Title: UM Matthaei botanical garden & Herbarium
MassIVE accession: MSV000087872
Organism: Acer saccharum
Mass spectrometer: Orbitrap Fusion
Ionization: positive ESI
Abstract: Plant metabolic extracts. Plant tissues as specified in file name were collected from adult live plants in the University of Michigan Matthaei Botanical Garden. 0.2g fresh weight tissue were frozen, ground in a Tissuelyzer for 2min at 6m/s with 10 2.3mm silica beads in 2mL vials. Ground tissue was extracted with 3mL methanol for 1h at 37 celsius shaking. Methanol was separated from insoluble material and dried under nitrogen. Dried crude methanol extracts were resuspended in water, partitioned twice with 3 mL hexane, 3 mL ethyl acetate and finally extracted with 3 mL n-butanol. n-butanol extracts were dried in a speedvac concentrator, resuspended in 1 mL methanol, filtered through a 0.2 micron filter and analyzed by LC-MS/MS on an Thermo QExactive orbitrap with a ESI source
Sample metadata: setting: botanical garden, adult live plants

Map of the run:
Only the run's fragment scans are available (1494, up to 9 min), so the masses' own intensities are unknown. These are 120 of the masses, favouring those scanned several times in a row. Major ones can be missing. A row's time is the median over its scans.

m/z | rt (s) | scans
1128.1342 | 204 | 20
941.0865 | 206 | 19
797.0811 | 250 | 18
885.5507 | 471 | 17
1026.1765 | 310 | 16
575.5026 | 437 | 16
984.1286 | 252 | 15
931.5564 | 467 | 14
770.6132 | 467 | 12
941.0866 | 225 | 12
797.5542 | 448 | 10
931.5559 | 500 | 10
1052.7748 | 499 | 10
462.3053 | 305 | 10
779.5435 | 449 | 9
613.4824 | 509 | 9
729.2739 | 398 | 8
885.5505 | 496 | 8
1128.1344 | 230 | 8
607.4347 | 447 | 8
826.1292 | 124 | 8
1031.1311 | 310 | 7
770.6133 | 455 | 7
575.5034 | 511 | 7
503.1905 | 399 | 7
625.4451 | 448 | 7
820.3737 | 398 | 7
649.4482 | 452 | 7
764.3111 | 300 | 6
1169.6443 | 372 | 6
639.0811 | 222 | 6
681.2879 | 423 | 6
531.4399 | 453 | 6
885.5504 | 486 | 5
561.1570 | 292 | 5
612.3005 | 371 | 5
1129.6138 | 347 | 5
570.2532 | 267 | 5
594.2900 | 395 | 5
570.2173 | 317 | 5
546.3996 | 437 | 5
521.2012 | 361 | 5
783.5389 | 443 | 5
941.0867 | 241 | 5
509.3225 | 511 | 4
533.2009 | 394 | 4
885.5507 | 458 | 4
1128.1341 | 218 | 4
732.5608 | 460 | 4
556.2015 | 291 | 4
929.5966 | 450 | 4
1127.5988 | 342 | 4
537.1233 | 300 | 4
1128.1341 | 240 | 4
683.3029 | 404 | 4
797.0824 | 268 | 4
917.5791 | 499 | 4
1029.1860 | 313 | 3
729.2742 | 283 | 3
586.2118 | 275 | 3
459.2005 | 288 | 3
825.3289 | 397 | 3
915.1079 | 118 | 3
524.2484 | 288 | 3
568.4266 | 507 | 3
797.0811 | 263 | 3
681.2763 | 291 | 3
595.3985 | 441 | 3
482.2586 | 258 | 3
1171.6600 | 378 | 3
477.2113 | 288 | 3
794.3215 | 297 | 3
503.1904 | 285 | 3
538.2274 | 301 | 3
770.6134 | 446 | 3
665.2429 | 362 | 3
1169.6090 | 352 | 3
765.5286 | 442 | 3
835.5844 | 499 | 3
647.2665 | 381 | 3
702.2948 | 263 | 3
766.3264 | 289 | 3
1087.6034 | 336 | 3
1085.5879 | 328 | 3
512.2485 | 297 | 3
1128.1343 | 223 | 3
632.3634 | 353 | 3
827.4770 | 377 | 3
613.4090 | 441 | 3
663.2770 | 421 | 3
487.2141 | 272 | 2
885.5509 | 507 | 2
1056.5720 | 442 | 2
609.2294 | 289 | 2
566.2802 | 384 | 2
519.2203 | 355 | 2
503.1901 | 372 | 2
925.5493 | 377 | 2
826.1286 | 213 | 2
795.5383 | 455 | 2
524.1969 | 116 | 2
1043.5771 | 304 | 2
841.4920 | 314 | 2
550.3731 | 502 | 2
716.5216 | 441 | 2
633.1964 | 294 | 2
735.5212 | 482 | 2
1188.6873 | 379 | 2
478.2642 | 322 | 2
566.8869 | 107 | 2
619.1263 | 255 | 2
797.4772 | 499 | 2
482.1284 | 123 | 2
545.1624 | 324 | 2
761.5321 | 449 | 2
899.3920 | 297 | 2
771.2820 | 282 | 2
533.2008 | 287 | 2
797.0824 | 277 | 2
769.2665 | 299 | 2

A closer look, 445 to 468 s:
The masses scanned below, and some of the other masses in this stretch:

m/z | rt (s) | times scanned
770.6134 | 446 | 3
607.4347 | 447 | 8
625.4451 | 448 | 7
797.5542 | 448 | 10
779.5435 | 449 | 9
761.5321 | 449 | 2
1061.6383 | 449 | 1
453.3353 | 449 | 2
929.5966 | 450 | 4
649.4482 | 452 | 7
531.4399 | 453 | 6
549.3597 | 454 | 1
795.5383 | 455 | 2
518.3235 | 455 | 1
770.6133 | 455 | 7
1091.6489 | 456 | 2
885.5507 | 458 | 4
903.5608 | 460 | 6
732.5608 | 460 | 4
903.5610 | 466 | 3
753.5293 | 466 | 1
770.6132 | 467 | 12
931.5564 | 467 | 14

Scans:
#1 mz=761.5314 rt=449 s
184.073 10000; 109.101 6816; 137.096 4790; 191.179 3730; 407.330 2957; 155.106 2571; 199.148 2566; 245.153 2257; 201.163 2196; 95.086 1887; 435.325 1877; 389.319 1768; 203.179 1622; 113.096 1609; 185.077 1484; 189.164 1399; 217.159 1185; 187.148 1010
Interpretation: Small ions: 155.106 C9H15O2+, 137.096 C9H13O+, 113.096 C7H13O+, 109.101 C8H13+, 95.086 C7H11+. Formula: undetermined. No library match.

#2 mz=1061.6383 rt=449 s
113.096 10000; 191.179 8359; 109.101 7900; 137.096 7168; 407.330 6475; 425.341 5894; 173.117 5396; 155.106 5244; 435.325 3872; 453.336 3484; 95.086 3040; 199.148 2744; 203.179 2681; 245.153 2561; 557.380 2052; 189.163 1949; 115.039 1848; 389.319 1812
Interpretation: Small ions: 173.117 C9H17O3+, 137.096 C9H13O+, 115.039 C5H7O3+, 113.096 C7H13O+, 109.101 C8H13+, 95.086 C7H11+. Formula: undetermined. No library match.

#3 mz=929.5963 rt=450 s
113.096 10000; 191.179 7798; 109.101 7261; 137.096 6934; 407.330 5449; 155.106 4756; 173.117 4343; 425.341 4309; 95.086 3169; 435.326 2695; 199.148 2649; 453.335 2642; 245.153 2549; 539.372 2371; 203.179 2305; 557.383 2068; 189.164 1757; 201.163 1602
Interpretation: Small ions: 173.117 C9H17O3+, 155.106 C9H15O2+, 137.096 C9H13O+, 113.096 C7H13O+, 109.101 C8H13+, 95.086 C7H11+. Formula: undetermined. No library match.

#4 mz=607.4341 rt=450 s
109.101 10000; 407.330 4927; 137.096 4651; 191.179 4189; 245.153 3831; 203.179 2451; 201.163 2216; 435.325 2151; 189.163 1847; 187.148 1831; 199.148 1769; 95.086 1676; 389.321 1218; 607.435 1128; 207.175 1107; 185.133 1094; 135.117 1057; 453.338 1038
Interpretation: Ion C39H59O5+, likely [M+H]+ of C39H58O5; structure open. Class: Prenol lipids.
Fragment ions:
- 95.086 C7H11+
- 109.101 C8H13+
- 135.117 C10H15+
- 137.096 C9H13O+
- 185.133 C14H17+
- 187.148 C14H19+
- 189.163 C14H21+
- 191.179 C14H23+
- 199.148 C15H19+
- 201.163 C15H21+
- 203.179 C15H23+
- 207.175 C14H23O+
- 245.153 C16H21O2+
- 389.321 C29H41+
- 407.330 C29H43O+
- 435.325 C30H43O2+
- 453.338 C30H45O3+
- 607.435 precursor

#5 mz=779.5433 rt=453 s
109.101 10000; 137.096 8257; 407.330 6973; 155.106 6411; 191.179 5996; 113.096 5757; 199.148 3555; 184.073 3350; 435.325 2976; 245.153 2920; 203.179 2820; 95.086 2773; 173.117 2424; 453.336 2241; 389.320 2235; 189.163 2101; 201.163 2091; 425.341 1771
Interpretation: Tentatively the lipid PC 34:3 (C42H78NO8P, [M+Na]+). The selected precursor is its M+1 isotope peak.

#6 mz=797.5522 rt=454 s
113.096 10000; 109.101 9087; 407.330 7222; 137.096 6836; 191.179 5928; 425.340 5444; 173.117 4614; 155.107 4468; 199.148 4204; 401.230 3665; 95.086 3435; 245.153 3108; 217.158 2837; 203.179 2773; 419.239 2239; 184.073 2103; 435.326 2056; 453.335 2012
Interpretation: Small ions: 173.117 C9H17O3+, 155.107 C9H15O2+, 113.096 C7H13O+, 109.101 C8H13+, 95.086 C7H11+. Formula: undetermined. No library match.

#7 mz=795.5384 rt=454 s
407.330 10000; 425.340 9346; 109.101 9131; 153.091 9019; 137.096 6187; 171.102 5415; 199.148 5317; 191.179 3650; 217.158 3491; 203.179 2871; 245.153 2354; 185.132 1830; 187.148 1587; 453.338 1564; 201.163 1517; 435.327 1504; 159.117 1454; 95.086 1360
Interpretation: Small ions: 171.102 C9H15O3+, 159.117 C12H15+, 137.096 C9H13O+, 109.101 C8H13+, 95.086 C7H11+. Formula: undetermined. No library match.

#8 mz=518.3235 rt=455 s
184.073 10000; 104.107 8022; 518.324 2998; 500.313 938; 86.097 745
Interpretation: Lipid: LPC 18:3 (C26H48NO7P, [M+H]+).
Fragment ions:
- 86.097 C5H12N+
- 104.107 C5H14NO+
- 184.073 C5H15NO4P+
- 500.313 C26H47NO6P+ (loss of H2O)
- 518.324 precursor

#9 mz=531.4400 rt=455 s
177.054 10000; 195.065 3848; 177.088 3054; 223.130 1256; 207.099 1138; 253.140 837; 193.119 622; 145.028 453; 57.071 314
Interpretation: Ion formula C34H59O4+; adduct and structure open.
Fragment ions:
- 145.028 C9H5O2+
- 177.054 C10H9O3+
- 195.065 C10H11O4+

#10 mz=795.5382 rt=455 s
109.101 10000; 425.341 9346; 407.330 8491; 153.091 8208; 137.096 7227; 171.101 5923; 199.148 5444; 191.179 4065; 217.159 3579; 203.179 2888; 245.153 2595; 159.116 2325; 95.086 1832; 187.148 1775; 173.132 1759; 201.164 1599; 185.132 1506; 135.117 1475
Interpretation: Small ions: 173.132 C13H17+, 159.116 C12H15+, 137.096 C9H13O+, 135.117 C10H15+, 109.101 C8H13+, 95.086 C7H11+. Formula: undetermined. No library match.

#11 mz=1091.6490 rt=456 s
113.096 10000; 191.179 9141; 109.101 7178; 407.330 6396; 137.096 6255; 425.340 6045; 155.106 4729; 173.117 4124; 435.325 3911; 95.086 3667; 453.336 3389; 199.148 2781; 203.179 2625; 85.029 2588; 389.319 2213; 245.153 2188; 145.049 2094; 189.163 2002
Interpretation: Small ions: 137.096 C9H13O+, 113.096 C7H13O+, 109.101 C8H13+, 95.086 C7H11+, 85.029 C4H5O2+. Formula: undetermined. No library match.

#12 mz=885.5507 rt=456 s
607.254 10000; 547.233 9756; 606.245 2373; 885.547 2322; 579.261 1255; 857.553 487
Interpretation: Tentatively Pheophytin-b, C=Cc1c(C)c2cc3nc(c4c5[nH]c(cc6nc(cc1[nH]2)C(C=O)=C6CC)c(C)c5C(=O)C4C(=O)OC)C(CCC(=O)OCC=C(C)CCCC(C)CCCC(C)CCCC(C)C)C3C or a related isomer (C55H72N4O6, [M+H]+). Class: Tetrapyrroles and derivatives.
Fragment ions:
- 547.233 C33H31N4O4+
- 579.261 C34H35N4O5+
- 606.245 C35H34N4O6+•
- 607.254 C35H35N4O6+
- 857.553 C54H73N4O5+ (loss of CO)
- 885.547 precursor

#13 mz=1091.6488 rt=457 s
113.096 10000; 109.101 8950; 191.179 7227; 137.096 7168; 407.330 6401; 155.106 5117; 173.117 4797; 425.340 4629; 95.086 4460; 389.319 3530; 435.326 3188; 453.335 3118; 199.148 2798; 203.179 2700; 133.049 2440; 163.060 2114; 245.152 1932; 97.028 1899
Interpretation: Small ions: 173.117 C9H17O3+, 137.096 C9H13O+, 113.096 C7H13O+, 109.101 C8H13+, 97.028 C5H5O2+, 95.086 C7H11+. Formula: undetermined. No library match.

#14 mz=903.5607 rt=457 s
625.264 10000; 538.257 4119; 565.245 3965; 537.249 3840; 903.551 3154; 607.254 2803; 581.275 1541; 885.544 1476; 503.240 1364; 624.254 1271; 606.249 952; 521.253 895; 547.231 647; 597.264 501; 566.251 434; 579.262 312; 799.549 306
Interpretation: Tentatively C=Cc1c(C)c2cc3nc(c4c5nc(cc6[nH]c(cc1[nH]2)c(C)c6CC)C(C)=C5C(=O)OC4(O)C(=O)OC)C(CCC(=O)OCC=C(C)CCCC(C)CCCC(C)CCCC(C)C)C3C or a related isomer (C55H74N4O7, [M+H]+). Class: Tetrapyrroles and derivatives.
Fragment ions:
- 537.249 C32H33N4O4+
- 538.257 C34H36NO5+
- 565.245 C33H33N4O5+
- 581.275 C34H37N4O5+
- 606.249 C37H36NO7+
- 607.254 C35H35N4O6+
- 624.254 C35H36N4O7+•
- 625.264 C35H37N4O7+
- 903.551 precursor

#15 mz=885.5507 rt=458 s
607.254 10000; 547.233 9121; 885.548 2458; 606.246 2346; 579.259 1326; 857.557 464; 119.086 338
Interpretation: Tentatively Pheophytin-b, C=Cc1c(C)c2cc3nc(c4c5[nH]c(cc6nc(cc1[nH]2)C(C=O)=C6CC)c(C)c5C(=O)C4C(=O)OC)C(CCC(=O)OCC=C(C)CCCC(C)CCCC(C)CCCC(C)C)C3C or a related isomer (C55H72N4O6, [M+H]+). Class: Tetrapyrroles and derivatives.
Fragment ions:
- 547.233 C33H31N4O4+
- 579.259 C34H35N4O5+
- 606.246 C35H34N4O6+•
- 607.254 C35H35N4O6+
- 857.557 C54H73N4O5+ (loss of CO)
- 885.548 precursor

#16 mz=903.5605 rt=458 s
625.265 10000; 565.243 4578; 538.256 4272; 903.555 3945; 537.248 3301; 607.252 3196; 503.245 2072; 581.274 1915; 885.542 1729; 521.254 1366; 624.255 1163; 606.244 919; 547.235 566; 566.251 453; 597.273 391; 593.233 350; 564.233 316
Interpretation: Tentatively C=Cc1c(C)c2cc3nc(c4c5nc(cc6[nH]c(cc1[nH]2)c(C)c6CC)C(C)=C5C(=O)OC4(O)C(=O)OC)C(CCC(=O)OCC=C(C)CCCC(C)CCCC(C)CCCC(C)C)C3C or a related isomer (C55H74N4O7, [M+H]+). Class: Tetrapyrroles and derivatives.
Fragment ions:
- 537.248 C32H33N4O4+
- 547.235 C33H31N4O4+
- 565.243 C33H33N4O5+
- 566.251 C35H36NO6+
- 581.274 C34H37N4O5+
- 607.252 C35H35N4O6+
- 624.255 C35H36N4O7+•
- 625.265 C35H37N4O7+
- 903.555 precursor

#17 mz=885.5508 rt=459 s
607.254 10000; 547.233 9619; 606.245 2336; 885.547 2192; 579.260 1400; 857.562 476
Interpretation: Tentatively Pheophytin-b, C=Cc1c(C)c2cc3nc(c4c5[nH]c(cc6nc(cc1[nH]2)C(C=O)=C6CC)c(C)c5C(=O)C4C(=O)OC)C(CCC(=O)OCC=C(C)CCCC(C)CCCC(C)CCCC(C)C)C3C or a related isomer (C55H72N4O6, [M+H]+). Class: Tetrapyrroles and derivatives.
Fragment ions:
- 547.233 C33H31N4O4+
- 579.260 C34H35N4O5+
- 606.245 C35H34N4O6+•
- 607.254 C35H35N4O6+
- 885.547 precursor

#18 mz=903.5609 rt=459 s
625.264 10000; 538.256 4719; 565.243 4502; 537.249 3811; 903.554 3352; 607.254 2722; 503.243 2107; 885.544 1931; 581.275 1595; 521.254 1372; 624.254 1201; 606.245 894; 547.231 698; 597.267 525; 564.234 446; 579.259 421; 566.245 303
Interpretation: Tentatively C=Cc1c(C)c2cc3nc(c4c5nc(cc6[nH]c(cc1[nH]2)c(C)c6CC)C(C)=C5C(=O)OC4(O)C(=O)OC)C(CCC(=O)OCC=C(C)CCCC(C)CCCC(C)CCCC(C)C)C3C or a related isomer (C55H74N4O7, [M+H]+). Class: Tetrapyrroles and derivatives.
Fragment ions:
- 537.249 C32H33N4O4+
- 547.231 C33H31N4O4+
- 565.243 C33H33N4O5+
- 579.259 C34H35N4O5+
- 581.275 C34H37N4O5+
- 606.245 C37H36NO7+
- 607.254 C35H35N4O6+
- 624.254 C35H36N4O7+•
- 625.264 C35H37N4O7+
- 903.554 precursor

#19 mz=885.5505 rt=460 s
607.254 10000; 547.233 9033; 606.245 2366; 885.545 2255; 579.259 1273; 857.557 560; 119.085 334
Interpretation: Tentatively Pheophytin-b, C=Cc1c(C)c2cc3nc(c4c5[nH]c(cc6nc(cc1[nH]2)C(C=O)=C6CC)c(C)c5C(=O)C4C(=O)OC)C(CCC(=O)OCC=C(C)CCCC(C)CCCC(C)CCCC(C)C)C3C or a related isomer (C55H72N4O6, [M+H]+).
Fragment ions:
- 547.233 C33H31N4O4+
- 579.259 C34H35N4O5+
- 606.245 C35H34N4O6+•
- 607.254 C35H35N4O6+
- 857.557 C54H73N4O5+ (loss of CO)
- 885.545 precursor

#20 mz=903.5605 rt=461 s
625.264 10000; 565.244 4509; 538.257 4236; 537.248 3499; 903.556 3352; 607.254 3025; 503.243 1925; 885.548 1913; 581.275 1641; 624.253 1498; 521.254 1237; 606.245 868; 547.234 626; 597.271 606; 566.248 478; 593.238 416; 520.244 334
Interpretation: Tentatively C=Cc1c(C)c2cc3nc(c4c5nc(cc6[nH]c(cc1[nH]2)c(C)c6CC)C(C)=C5C(=O)OC4(O)C(=O)OC)C(CCC(=O)OCC=C(C)CCCC(C)CCCC(C)CCCC(C)C)C3C or a related isomer (C55H74N4O7, [M+H]+). Class: Tetrapyrroles and derivatives.
Fragment ions:
- 537.248 C32H33N4O4+
- 547.234 C33H31N4O4+
- 565.244 C33H33N4O5+
- 581.275 C34H37N4O5+
- 593.238 C34H33N4O6+
- 597.271 C34H37N4O6+
- 606.245 C37H36NO7+
- 607.254 C35H35N4O6+
- 625.264 C35H37N4O7+
- 885.548 C55H73N4O6+ (loss of H2O)
- 903.556 precursor

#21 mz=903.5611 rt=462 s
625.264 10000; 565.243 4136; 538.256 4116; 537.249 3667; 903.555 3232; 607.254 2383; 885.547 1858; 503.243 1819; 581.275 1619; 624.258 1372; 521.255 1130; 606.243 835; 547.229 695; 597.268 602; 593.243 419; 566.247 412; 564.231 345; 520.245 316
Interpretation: Tentatively C=Cc1c(C)c2cc3nc(c4c5nc(cc6[nH]c(cc1[nH]2)c(C)c6CC)C(C)=C5C(=O)OC4(O)C(=O)OC)C(CCC(=O)OCC=C(C)CCCC(C)CCCC(C)CCCC(C)C)C3C or a related isomer (C55H74N4O7, [M+H]+). Class: Tetrapyrroles and derivatives.
Fragment ions:
- 537.249 C32H33N4O4+
- 565.243 C33H33N4O5+
- 581.275 C34H37N4O5+
- 597.268 C34H37N4O6+
- 607.254 C35H35N4O6+
- 624.258 C35H36N4O7+•
- 625.264 C35H37N4O7+
- 885.547 C55H73N4O6+ (loss of H2O)
- 903.555 precursor

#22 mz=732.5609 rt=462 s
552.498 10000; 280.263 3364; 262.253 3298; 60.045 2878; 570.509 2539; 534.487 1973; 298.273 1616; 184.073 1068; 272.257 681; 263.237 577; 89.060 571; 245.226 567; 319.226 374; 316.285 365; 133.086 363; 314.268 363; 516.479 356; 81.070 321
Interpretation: Ion C40H78NO10+, likely [M+H]+ of C40H77NO10; structure open. Class: Sphingolipids.
Fragment ions:
- 60.045 C2H6NO+
- 245.226 C18H29+
- 262.253 C18H32N+
- 263.237 C18H31O+
- 272.257 C16H34NO2+
- 280.263 C18H34NO+
- 298.273 C18H36NO2+
- 534.487 C34H64NO3+
- 552.498 C34H66NO4+
- 570.509 C34H68NO5+

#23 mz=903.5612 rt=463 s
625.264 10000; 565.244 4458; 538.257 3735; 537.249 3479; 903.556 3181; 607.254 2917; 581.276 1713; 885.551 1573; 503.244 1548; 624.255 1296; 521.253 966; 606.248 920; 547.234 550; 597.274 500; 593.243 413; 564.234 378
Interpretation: Tentatively C=Cc1c(C)c2cc3nc(c4c5nc(cc6[nH]c(cc1[nH]2)c(C)c6CC)C(C)=C5C(=O)OC4(O)C(=O)OC)C(CCC(=O)OCC=C(C)CCCC(C)CCCC(C)CCCC(C)C)C3C or a related isomer (C55H74N4O7, [M+H]+). Class: Tetrapyrroles and derivatives.
Fragment ions:
- 537.249 C32H33N4O4+
- 547.234 C33H31N4O4+
- 565.244 C33H33N4O5+
- 581.276 C34H37N4O5+
- 606.248 C37H36NO7+
- 607.254 C35H35N4O6+
- 624.255 C35H36N4O7+•
- 625.264 C35H37N4O7+
- 885.551 C55H73N4O6+ (loss of H2O)
- 903.556 precursor

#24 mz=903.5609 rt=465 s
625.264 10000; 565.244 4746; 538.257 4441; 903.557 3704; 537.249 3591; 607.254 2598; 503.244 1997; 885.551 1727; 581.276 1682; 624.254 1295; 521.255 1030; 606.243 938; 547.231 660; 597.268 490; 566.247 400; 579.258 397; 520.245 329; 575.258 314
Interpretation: Tentatively C=Cc1c(C)c2cc3nc(c4c5nc(cc6[nH]c(cc1[nH]2)c(C)c6CC)C(C)=C5C(=O)OC4(O)C(=O)OC)C(CCC(=O)OCC=C(C)CCCC(C)CCCC(C)CCCC(C)C)C3C or a related isomer (C55H74N4O7, [M+H]+). Class: Tetrapyrroles and derivatives.
Fragment ions:
- 537.249 C32H33N4O4+
- 538.257 C34H36NO5+
- 547.231 C33H31N4O4+
- 565.244 C33H33N4O5+
- 581.276 C34H37N4O5+
- 597.268 C34H37N4O6+
- 607.254 C35H35N4O6+
- 624.254 C35H36N4O7+•
- 625.264 C35H37N4O7+
- 885.551 C55H73N4O6+ (loss of H2O)
- 903.557 precursor

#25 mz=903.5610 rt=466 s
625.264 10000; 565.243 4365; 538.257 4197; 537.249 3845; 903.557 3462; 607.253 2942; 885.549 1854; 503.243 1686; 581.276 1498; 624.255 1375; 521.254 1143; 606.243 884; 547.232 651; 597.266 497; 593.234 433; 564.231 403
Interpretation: Tentatively C=Cc1c(C)c2cc3nc(c4c5nc(cc6[nH]c(cc1[nH]2)c(C)c6CC)C(C)=C5C(=O)OC4(O)C(=O)OC)C(CCC(=O)OCC=C(C)CCCC(C)CCCC(C)CCCC(C)C)C3C or a related isomer (C55H74N4O7, [M+H]+). Class: Tetrapyrroles and derivatives.
Fragment ions:
- 537.249 C32H33N4O4+
- 547.232 C33H31N4O4+
- 565.243 C33H33N4O5+
- 581.276 C34H37N4O5+
- 607.253 C35H35N4O6+
- 624.255 C35H36N4O7+•
- 625.264 C35H37N4O7+
- 885.549 C55H73N4O6+ (loss of H2O)
- 903.557 precursor

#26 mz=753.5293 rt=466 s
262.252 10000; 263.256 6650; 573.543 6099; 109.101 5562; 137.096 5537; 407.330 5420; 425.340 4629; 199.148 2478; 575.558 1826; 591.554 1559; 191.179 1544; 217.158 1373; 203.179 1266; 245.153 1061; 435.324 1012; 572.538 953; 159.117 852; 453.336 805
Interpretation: Small ions: 159.117 C12H15+, 137.096 C9H13O+, 109.101 C8H13+. Formula: undetermined. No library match.

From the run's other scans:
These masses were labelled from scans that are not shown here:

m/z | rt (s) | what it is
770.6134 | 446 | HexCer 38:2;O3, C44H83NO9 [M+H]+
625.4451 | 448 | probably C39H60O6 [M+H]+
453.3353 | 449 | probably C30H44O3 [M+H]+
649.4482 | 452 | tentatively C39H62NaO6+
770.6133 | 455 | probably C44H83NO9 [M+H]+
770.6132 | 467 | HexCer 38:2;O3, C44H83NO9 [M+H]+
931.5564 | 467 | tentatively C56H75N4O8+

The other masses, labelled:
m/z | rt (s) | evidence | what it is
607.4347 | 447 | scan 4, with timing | probably [M+H-H2O]+ of the molecule that gives 625.4451 (C39H60O6)
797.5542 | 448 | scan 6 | unknown
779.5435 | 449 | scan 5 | perhaps an isotope peak of C42H78NNaO8P+
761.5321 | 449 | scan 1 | unknown
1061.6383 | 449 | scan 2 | unknown
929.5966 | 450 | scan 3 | unknown
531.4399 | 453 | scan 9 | C34H59O4+
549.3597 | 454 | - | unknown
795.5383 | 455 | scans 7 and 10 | unknown
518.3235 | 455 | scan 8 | LPC 18:3, C26H48NO7P [M+H]+
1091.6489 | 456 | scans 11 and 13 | unknown
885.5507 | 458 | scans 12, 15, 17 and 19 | tentatively Pheophytin-b or an isomer, C55H72N4O6 [M+H]+
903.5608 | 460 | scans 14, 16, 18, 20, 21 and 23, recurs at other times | tentatively C=Cc1c(C)c2cc3nc(c4c5nc(cc6[nH]c(cc1[nH]2)c(C)c6CC)C(C)=C5C(=O)OC4(O)C(=O)OC)C(CCC(=O)OCC=C(C)CCCC(C)CCCC(C)CCCC(C)C)C3C or an isomer, C55H74N4O7 [M+H]+ (perhaps background, or a peak's tail)
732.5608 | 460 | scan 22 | probably C40H77NO10 [M+H]+
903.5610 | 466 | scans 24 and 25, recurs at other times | tentatively C=Cc1c(C)c2cc3nc(c4c5nc(cc6[nH]c(cc1[nH]2)c(C)c6CC)C(C)=C5C(=O)OC4(O)C(=O)OC)C(CCC(=O)OCC=C(C)CCCC(C)CCCC(C)CCCC(C)C)C3C or an isomer, C55H74N4O7 [M+H]+ (perhaps background, or a peak's tail)
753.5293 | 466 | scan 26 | unknown

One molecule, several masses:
- At 448 s, 2 masses probably come from one molecule, C39H60O6: 625.4451 [M+H]+ and 607.4347 [M+H-H2O]+.